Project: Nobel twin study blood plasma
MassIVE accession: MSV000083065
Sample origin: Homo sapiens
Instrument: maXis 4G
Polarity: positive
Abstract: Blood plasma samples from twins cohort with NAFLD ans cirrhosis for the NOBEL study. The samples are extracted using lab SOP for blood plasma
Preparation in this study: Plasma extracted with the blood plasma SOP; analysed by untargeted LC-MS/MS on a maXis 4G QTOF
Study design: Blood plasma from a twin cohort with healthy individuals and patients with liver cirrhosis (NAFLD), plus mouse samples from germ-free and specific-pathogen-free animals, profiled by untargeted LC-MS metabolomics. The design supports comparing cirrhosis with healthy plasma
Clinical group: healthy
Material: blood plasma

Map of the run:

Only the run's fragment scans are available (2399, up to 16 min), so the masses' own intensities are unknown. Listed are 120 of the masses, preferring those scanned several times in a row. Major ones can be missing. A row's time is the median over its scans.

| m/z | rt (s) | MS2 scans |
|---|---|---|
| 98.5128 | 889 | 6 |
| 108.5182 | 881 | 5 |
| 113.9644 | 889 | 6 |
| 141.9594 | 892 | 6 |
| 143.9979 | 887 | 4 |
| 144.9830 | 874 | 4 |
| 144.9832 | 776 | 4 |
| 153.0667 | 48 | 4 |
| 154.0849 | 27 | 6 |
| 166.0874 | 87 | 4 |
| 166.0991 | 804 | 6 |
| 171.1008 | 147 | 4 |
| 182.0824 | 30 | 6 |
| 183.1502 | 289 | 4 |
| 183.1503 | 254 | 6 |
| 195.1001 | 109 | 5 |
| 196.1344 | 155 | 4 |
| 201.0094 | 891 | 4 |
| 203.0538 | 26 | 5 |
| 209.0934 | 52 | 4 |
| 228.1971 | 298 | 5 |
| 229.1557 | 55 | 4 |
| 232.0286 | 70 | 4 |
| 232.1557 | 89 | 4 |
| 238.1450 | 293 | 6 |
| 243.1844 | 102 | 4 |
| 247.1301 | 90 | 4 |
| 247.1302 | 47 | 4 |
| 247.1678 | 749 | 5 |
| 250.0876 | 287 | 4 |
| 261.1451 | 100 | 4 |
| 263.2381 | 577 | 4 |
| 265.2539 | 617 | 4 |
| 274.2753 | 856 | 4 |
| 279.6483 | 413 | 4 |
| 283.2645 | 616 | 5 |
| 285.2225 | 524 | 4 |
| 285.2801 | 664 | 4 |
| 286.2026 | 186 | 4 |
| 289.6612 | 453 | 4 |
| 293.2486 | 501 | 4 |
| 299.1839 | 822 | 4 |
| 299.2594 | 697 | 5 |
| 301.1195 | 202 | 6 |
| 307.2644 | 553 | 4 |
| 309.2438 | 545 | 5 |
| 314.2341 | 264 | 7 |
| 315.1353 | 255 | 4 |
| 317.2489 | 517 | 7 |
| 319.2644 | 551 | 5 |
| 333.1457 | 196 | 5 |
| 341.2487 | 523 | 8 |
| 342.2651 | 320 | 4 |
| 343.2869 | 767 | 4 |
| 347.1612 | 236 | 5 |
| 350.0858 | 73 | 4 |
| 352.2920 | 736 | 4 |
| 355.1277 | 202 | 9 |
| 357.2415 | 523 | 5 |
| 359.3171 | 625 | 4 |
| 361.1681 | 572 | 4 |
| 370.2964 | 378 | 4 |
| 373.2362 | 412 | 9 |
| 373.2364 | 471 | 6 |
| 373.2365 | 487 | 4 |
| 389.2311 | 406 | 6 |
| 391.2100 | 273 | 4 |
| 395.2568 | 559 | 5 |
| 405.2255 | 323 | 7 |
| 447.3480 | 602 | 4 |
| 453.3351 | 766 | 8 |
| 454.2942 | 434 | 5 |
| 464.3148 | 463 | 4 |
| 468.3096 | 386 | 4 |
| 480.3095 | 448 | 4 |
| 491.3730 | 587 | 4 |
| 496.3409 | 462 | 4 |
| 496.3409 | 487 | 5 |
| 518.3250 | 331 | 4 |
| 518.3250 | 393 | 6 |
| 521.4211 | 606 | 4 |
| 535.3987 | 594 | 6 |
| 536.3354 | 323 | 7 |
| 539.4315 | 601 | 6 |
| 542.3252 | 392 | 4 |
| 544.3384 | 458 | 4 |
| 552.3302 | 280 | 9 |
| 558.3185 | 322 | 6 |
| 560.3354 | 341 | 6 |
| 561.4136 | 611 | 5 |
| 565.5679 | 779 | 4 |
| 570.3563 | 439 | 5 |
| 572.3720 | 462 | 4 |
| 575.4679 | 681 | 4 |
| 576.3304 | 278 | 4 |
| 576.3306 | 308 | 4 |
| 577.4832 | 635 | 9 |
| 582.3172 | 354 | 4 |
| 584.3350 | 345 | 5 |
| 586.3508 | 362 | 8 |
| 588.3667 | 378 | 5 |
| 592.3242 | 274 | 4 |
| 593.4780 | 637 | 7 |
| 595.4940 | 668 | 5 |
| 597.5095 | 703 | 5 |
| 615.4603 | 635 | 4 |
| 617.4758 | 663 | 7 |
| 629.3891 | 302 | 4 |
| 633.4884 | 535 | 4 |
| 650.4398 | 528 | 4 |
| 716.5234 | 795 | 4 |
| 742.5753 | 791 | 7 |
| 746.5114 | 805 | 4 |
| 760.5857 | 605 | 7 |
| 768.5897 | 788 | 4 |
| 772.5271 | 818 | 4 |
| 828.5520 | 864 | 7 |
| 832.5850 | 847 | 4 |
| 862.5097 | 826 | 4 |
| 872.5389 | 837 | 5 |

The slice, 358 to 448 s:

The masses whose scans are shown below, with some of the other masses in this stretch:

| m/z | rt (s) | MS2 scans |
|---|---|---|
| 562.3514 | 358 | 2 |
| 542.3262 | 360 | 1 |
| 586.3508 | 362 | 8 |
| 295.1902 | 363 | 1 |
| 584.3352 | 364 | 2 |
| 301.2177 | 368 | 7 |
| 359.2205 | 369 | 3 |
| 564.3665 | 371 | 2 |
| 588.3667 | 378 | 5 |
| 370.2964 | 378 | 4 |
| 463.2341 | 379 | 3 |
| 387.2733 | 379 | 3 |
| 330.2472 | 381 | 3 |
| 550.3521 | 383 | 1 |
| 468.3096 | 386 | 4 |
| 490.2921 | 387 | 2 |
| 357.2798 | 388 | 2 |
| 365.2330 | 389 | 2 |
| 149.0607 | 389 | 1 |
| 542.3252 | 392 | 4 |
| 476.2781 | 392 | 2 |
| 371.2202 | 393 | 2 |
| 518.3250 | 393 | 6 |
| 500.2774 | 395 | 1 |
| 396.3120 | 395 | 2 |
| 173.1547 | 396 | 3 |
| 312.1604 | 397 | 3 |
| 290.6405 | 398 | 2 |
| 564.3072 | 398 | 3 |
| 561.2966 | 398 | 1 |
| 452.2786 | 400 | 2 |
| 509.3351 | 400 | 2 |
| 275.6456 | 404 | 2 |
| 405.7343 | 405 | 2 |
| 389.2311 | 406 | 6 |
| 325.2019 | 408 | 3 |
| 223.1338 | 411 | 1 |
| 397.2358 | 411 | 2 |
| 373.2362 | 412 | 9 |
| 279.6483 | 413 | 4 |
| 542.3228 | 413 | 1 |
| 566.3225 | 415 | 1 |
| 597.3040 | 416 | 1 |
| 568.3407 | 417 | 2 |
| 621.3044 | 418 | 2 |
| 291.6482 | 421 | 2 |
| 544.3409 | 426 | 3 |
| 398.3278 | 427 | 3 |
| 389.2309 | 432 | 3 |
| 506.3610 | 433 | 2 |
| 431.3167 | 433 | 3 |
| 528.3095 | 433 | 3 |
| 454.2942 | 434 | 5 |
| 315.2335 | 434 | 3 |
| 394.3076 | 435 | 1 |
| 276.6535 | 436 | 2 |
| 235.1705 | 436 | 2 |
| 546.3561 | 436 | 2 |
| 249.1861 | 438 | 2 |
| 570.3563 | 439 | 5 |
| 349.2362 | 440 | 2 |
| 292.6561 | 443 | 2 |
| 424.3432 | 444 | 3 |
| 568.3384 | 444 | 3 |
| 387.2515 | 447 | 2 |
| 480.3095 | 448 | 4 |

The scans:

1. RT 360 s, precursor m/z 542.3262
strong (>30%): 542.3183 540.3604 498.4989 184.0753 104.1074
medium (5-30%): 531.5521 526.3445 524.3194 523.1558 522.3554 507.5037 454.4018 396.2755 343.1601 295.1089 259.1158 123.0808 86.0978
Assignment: Lipid: LPC 20:5 (C28H48NO7P, [M+H]+).
Peak formulas, by exact mass:
- 524.3194 C28H47NO6P+ (H2O lost)
- 295.1089 C15H20O4P+
- 184.0753 C5H15NO4P+
- 123.0808 C8H11O+
- 104.1074 C5H14NO+
- 86.0978 C5H12N+

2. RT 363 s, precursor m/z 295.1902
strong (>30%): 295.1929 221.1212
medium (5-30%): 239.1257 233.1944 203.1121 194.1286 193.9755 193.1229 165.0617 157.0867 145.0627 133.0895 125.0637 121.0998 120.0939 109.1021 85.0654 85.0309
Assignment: Tentative composition C17H27O4+. Some main peaks are unassigned, so the spectrum may be mixed.

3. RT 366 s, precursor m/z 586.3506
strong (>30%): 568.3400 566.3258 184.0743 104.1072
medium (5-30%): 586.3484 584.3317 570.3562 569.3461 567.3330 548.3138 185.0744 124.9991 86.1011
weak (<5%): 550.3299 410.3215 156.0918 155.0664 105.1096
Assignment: The ion is C28H54NNaO8P+. Another ion of the same compound would help confirm this. Confidence 0.92.
Peak formulas, by exact mass:
- 586.3484 precursor
- 568.3400 C28H52NNaO7P+ (H2O lost)
- 104.1072 C5H14NO+

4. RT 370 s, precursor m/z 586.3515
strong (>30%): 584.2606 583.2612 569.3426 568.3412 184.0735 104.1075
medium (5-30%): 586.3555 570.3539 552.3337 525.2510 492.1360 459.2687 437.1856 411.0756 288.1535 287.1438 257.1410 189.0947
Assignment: The ion is C28H54NNaO8P+. Confidence 0.97. Class: Glycerophospholipids. Another ion of the same compound would help confirm this.
Peak formulas, by exact mass:
- 586.3555 precursor
- 568.3412 C28H52NNaO7P+ (H2O lost)
- 257.1410 C13H21O5+
- 104.1075 C5H14NO+

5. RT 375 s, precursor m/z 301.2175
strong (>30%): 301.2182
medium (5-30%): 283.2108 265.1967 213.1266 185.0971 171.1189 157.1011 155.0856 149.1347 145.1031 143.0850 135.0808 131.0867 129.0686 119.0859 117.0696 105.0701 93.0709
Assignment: The ion is C20H29O2+. Confidence 1.00.
Peak formulas, by exact mass:
- 301.2182 precursor
- 265.1967 C20H25+ (2 H2O lost)
- 185.0971 C13H13O+
- 171.1189 C13H15+
- 157.1011 C12H13+
- 155.0856 C12H11+
- 145.1031 C11H13+
- 135.0808 C9H11O+
- 131.0867 C10H11+
- 119.0859 C9H11+
- 117.0696 C9H9+
- 105.0701 C8H9+
- 93.0709 C7H9+

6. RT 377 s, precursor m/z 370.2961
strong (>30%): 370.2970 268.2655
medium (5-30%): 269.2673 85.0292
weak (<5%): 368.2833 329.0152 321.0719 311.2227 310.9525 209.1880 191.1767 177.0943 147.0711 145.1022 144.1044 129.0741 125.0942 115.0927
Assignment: The ion is C21H40NO4+. Confidence 0.96.
Peak formulas, by exact mass:
- 370.2970 precursor
- 311.2227 C18H31O4+ (C3H9N lost)
- 268.2655 C17H34NO+
- 145.1022 C11H13+
- 85.0292 C4H5O2+

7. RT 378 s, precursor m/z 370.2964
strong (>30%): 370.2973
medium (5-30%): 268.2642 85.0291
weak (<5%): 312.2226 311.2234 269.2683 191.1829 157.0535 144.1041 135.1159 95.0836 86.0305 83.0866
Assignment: Level 3: CAR 14:1 | C21H39NO4 | [M+H]+. The chain is known only by its carbons and double bonds.
Peak formulas, by exact mass:
- 370.2973 precursor
- 311.2234 C18H31O4+ (C3H9N lost)
- 268.2642 C17H34NO+
- 85.0291 C4H5O2+
- 83.0866 C6H11+

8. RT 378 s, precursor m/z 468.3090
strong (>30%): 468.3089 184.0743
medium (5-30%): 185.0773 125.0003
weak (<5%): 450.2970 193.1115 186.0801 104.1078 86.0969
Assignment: LPC 14:0, C22H46NO7P, [M+H]+; lysophosphatidylcholine by its class-specific fragments. Branching and the place of the chain on the backbone are not determined.
Peak formulas, by exact mass:
- 184.0743 C5H15NO4P+
- 125.0003 C2H6O4P+

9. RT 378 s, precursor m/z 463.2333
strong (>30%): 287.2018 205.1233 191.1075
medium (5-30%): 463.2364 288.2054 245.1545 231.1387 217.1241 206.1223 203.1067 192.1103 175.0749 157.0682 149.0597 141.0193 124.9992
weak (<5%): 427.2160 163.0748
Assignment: The ion is C25H35O8+. Confidence 0.97.
Peak formulas, by exact mass:
- 463.2364 precursor
- 427.2160 C25H31O6+ (2 H2O lost)
- 287.2018 C19H27O2+
- 245.1545 C16H21O2+
- 231.1387 C15H19O2+
- 217.1241 C14H17O2+
- 205.1233 C13H17O2+
- 203.1067 C13H15O2+
- 191.1075 C12H15O2+
- 149.0597 C9H9O2+
- 141.0193 C6H5O4+

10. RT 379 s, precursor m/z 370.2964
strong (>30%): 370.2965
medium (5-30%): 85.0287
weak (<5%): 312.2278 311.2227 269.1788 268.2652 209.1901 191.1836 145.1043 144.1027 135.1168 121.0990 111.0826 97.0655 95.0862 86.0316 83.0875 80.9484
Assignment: CAR 14:1, C21H39NO4, [M+H]+; acylcarnitine by its class-specific fragments. The chain is known only by its carbons and double bonds.
Peak formulas, by exact mass:
- 370.2965 precursor
- 311.2227 C18H31O4+ (C3H9N lost)
- 268.2652 C17H34NO+
- 209.1901 C14H25O+
- 144.1027 C7H14NO2+
- 135.1168 C10H15+
- 85.0287 C4H5O2+

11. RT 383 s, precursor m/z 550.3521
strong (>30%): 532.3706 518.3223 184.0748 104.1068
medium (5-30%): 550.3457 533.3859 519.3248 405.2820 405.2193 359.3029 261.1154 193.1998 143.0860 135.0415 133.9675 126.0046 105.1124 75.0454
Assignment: Tentative composition C27H53NO8P+.

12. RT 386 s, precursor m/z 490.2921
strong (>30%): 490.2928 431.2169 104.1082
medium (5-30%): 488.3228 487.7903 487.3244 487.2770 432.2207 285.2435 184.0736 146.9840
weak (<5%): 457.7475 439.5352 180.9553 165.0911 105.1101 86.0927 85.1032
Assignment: Appears at about the same time as scan 8, and the two masses fit one molecule, C22H46NO7P, as [M+H]+ there and [M+Na]+ here. Lipid LPC 14:0 (C22H46NO7P, [M+Na]+); chains and positions are not fixed. Confidence 0.95.
Peak formulas, by exact mass:
- 490.2928 precursor
- 431.2169 C19H37NaO7P+ (C3H9N lost)
- 285.2435 C17H33O3+
- 165.0911 C10H13O2+
- 146.9840 C4H4O4P+
- 104.1082 C5H14NO+

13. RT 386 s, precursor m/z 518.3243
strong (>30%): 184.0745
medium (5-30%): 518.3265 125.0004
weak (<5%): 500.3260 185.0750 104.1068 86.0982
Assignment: [M+H]+ of LPC 18:3, C26H48NO7P (rule-based lipid annotation).
Peak formulas, by exact mass:
- 518.3265 precursor
- 184.0745 C5H15NO4P+
- 125.0004 C2H6O4P+

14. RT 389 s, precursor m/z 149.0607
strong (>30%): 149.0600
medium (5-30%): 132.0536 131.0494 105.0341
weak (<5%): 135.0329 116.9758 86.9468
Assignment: [M+H]+ of C9H8O2; best candidate, uncertain: Cinnamic acid, O=C(O)C=Cc1ccccc1. Confidence 0.53.
Candidates for C9H8O2 [M+H]+, with the chance of each:
- Cinnamic acid, O=C(O)C=Cc1ccccc1, p=0.53
- Vinyl benzoate, C=COC(=O)c1ccccc1, p=0.05
- other, p=0.42
Peak formulas, by exact mass:
- 149.0600 precursor
- 131.0494 C9H7O+ (H2O lost)
- 105.0341 C7H5O+ (C2H4O lost)

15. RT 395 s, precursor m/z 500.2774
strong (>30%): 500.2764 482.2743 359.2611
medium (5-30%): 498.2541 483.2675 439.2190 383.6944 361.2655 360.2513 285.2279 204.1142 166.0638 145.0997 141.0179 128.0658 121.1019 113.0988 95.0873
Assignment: lysophosphatidylethanolamine; LPE 20:5; C25H42NO7P; [M+H]+. Double-bond position and branching are not determined.
Peak formulas, by exact mass:
- 500.2764 precursor
- 359.2611 C23H35O3+
- 204.1142 C13H16O2+•
- 141.0179 C6H5O4+
- 121.1019 C9H13+

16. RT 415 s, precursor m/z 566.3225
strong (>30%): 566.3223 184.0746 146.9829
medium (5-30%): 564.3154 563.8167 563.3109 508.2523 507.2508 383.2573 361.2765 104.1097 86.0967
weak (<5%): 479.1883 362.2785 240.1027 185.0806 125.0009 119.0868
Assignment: The ion is C28H50NNaO7P+. Confidence 1.00. Class: Glycerophospholipids.
Peak formulas, by exact mass:
- 507.2508 C25H41NaO7P+ (C3H9N lost)
- 361.2765 C23H37O3+
- 240.1027 C15H14NO2+
- 146.9829 C2H5NaO4P+
- 119.0868 C9H11+
- 86.0967 C5H12N+

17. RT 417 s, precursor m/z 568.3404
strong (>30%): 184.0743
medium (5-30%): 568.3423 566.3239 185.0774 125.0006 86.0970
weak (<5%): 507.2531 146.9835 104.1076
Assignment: The ion is C30H51NO7P+. Confidence 0.99.
Peak formulas, by exact mass:
- 568.3423 precursor
- 184.0743 C5H15NO4P+
- 125.0006 C2H6O4P+
- 86.0970 C5H12N+

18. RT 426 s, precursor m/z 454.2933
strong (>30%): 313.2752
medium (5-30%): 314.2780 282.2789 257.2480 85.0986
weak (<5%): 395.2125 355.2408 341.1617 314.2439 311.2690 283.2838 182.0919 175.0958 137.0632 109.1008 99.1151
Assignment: Lipid: LPE 16:0 (C21H44NO7P, [M+H]+).
Peak formulas, by exact mass:
- 313.2752 C19H37O3+
- 282.2789 C18H36NO+
- 257.2480 C16H33O2+

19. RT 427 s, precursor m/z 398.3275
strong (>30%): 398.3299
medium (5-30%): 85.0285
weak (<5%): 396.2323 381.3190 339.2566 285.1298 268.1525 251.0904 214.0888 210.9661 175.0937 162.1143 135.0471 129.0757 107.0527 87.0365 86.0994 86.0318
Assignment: The ion is C23H44NO4+. Confidence 0.95.
Peak formulas, by exact mass:
- 398.3299 precursor
- 339.2566 C20H35O4+ (C3H9N lost)
- 162.1143 C7H16NO3+
- 85.0285 C4H5O2+

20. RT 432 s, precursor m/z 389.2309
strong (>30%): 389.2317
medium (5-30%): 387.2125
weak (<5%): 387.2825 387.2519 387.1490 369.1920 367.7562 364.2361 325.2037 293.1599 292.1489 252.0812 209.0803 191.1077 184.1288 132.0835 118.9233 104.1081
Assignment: The ion is C21H34NaO5+. A better scan would help confirm this.

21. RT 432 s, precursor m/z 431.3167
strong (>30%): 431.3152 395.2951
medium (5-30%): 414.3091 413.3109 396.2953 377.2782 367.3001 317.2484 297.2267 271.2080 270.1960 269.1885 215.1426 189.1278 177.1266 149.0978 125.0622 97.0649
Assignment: The ion is C27H43O4+.

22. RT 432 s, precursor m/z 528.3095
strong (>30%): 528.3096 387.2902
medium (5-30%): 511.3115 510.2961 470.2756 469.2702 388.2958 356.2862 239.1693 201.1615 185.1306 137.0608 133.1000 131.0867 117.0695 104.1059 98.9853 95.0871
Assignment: Tentative composition C27H47NO7P+. Confidence 0.86. Class: Glycerophospholipids.
Peak formulas, by exact mass:
- 528.3096 precursor
- 387.2902 C25H39O3+
- 137.0608 C8H9O2+
- 131.0867 C10H11+
- 117.0695 C9H9+
- 98.9853 H4O4P+
- 95.0871 C7H11+

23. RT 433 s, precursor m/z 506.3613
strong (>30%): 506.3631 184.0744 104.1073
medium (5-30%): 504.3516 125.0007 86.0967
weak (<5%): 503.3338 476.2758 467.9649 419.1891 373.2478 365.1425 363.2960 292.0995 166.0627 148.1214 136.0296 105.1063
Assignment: Probably LPC O-18:2, C26H52NO6P, as [M+H]+. Confidence 0.90.
Peak formulas, by exact mass:
- 506.3631 precursor
- 184.0744 C5H15NO4P+
- 166.0627 C5H13NO3P+
- 125.0007 C2H6O4P+
- 104.1073 C5H14NO+
- 86.0967 C5H12N+

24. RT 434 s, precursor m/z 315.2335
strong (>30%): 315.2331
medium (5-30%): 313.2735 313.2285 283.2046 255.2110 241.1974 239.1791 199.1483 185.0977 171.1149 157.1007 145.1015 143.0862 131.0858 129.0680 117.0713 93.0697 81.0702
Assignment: The ion is C21H31O2+.

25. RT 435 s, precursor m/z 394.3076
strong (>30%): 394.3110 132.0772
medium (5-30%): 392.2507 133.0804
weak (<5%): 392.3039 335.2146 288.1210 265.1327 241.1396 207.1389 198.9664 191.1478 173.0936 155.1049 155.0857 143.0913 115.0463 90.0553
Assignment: Tentative composition C22H40N3O3+. Confidence 0.62.
Peak formulas, by exact mass:
- 173.0936 C7H13N2O3+
- 132.0772 C4H10N3O2+
- 90.0553 C3H8NO2+

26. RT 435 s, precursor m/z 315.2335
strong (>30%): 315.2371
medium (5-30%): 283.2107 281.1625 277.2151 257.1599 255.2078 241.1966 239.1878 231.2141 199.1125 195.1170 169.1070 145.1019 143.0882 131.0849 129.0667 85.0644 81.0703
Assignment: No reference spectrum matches. No formula scored well. Fragments with one fitting formula: 145.1019 C11H13+, 81.0703 C6H9+.

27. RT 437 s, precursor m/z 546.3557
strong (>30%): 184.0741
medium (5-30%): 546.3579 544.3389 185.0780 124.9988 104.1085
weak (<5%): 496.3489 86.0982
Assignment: Level 3: LPC 20:3 | C28H52NO7P | [M+H]+. Double-bond position and branching are not determined.
Peak formulas, by exact mass:
- 546.3579 precursor
- 184.0741 C5H15NO4P+
- 104.1085 C5H14NO+

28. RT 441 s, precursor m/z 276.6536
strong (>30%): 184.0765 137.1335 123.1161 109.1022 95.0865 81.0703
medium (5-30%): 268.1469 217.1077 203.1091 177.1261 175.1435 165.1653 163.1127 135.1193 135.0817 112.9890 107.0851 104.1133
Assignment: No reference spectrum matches. No formula scored well.

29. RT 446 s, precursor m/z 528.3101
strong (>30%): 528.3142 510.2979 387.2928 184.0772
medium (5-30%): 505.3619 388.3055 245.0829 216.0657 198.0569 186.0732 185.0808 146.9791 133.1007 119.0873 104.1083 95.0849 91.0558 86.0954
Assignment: Tentative composition C27H47NO7P+. Confidence 0.63. Class: Glycerophospholipids.
Peak formulas, by exact mass:
- 528.3142 precursor
- 510.2979 C27H45NO6P+ (H2O lost)
- 387.2928 C25H39O3+
- 245.0829 C14H13O4+
- 198.0569 C12H8NO2+
- 184.0772 C12H10NO+
- 133.1007 C10H13+
- 119.0873 C9H11+
- 104.1083 C5H14NO+
- 95.0849 C7H11+
- 91.0558 C7H7+

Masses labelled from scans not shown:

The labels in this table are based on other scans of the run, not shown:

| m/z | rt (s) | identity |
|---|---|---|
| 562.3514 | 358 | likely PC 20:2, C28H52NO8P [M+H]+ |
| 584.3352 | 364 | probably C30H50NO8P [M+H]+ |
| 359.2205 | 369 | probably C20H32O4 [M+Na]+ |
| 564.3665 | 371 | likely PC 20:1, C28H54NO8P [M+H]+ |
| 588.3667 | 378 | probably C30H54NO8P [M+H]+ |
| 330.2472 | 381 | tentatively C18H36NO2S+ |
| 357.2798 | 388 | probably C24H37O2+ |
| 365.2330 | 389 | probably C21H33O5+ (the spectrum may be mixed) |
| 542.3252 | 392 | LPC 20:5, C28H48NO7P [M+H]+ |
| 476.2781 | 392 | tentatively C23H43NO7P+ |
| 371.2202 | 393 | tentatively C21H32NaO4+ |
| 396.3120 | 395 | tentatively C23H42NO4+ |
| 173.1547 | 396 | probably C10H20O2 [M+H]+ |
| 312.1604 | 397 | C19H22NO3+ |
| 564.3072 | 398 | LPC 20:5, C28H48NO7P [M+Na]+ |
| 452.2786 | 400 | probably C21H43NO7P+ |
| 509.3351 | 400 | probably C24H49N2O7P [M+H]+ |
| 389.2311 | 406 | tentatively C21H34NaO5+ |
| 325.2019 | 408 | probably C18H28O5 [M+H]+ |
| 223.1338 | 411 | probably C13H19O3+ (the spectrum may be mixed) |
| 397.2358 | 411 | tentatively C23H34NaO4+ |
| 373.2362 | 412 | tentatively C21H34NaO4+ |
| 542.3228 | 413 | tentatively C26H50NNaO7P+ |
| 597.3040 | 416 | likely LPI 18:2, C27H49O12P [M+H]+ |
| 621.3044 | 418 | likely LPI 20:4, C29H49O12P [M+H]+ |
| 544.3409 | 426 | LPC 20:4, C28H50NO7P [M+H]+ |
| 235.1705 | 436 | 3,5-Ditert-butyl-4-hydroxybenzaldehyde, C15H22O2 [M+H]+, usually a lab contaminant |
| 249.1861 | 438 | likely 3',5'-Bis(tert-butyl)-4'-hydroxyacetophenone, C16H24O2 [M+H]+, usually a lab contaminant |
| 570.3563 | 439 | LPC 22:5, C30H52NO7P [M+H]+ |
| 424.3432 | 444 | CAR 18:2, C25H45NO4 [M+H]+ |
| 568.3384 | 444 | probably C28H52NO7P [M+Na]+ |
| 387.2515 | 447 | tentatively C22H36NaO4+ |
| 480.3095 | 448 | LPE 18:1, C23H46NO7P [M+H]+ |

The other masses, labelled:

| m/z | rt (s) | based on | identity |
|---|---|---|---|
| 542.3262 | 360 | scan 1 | LPC 20:5, C28H48NO7P [M+H]+ |
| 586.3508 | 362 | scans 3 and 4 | probably C28H54NNaO8P+ |
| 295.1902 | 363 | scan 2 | tentatively C17H27O4+ (the spectrum may be mixed) |
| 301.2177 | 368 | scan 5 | C20H29O2+ |
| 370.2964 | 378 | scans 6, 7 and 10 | CAR 14:1, C21H39NO4 [M+H]+ |
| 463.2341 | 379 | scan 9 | C25H35O8+ |
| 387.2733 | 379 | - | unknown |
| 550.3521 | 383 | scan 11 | tentatively C27H53NO8P+ |
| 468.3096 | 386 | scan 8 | LPC 14:0, C22H46NO7P [M+H]+ |
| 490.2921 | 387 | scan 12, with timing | probably [M+Na]+ of the molecule that gives 468.3096 (LPC 14:0) |
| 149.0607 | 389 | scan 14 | tentatively Cinnamic acid, C9H8O2 [M+H]+ |
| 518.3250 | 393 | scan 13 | LPC 18:3, C26H48NO7P [M+H]+ |
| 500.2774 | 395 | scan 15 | LPE 20:5, C25H42NO7P [M+H]+ |
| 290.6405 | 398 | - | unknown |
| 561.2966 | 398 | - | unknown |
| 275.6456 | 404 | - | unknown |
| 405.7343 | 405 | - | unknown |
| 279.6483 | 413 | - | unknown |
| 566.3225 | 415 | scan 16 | C28H50NNaO7P+ |
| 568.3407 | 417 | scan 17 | C30H51NO7P+ |
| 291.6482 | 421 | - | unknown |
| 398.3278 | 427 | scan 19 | C23H44NO4+ |
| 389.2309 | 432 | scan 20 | probably C21H34NaO5+ |
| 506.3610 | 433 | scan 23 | likely LPC O-18:2, C26H52NO6P [M+H]+ |
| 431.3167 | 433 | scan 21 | probably C27H43O4+ |
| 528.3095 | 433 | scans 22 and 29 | tentatively C27H47NO7P+ |
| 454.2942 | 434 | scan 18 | LPE 16:0, C21H44NO7P [M+H]+ |
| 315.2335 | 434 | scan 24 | probably C21H31O2+ |
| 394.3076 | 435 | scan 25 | tentatively C22H40N3O3+ |
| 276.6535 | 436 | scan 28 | unknown |
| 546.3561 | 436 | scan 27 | LPC 20:3, C28H52NO7P [M+H]+ |
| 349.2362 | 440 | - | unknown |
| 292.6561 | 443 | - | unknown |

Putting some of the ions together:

- At 386 s, 2 masses probably come from one molecule, LPC 14:0 (C22H46NO7P): 468.3096 [M+H]+ and 490.2921 [M+Na]+.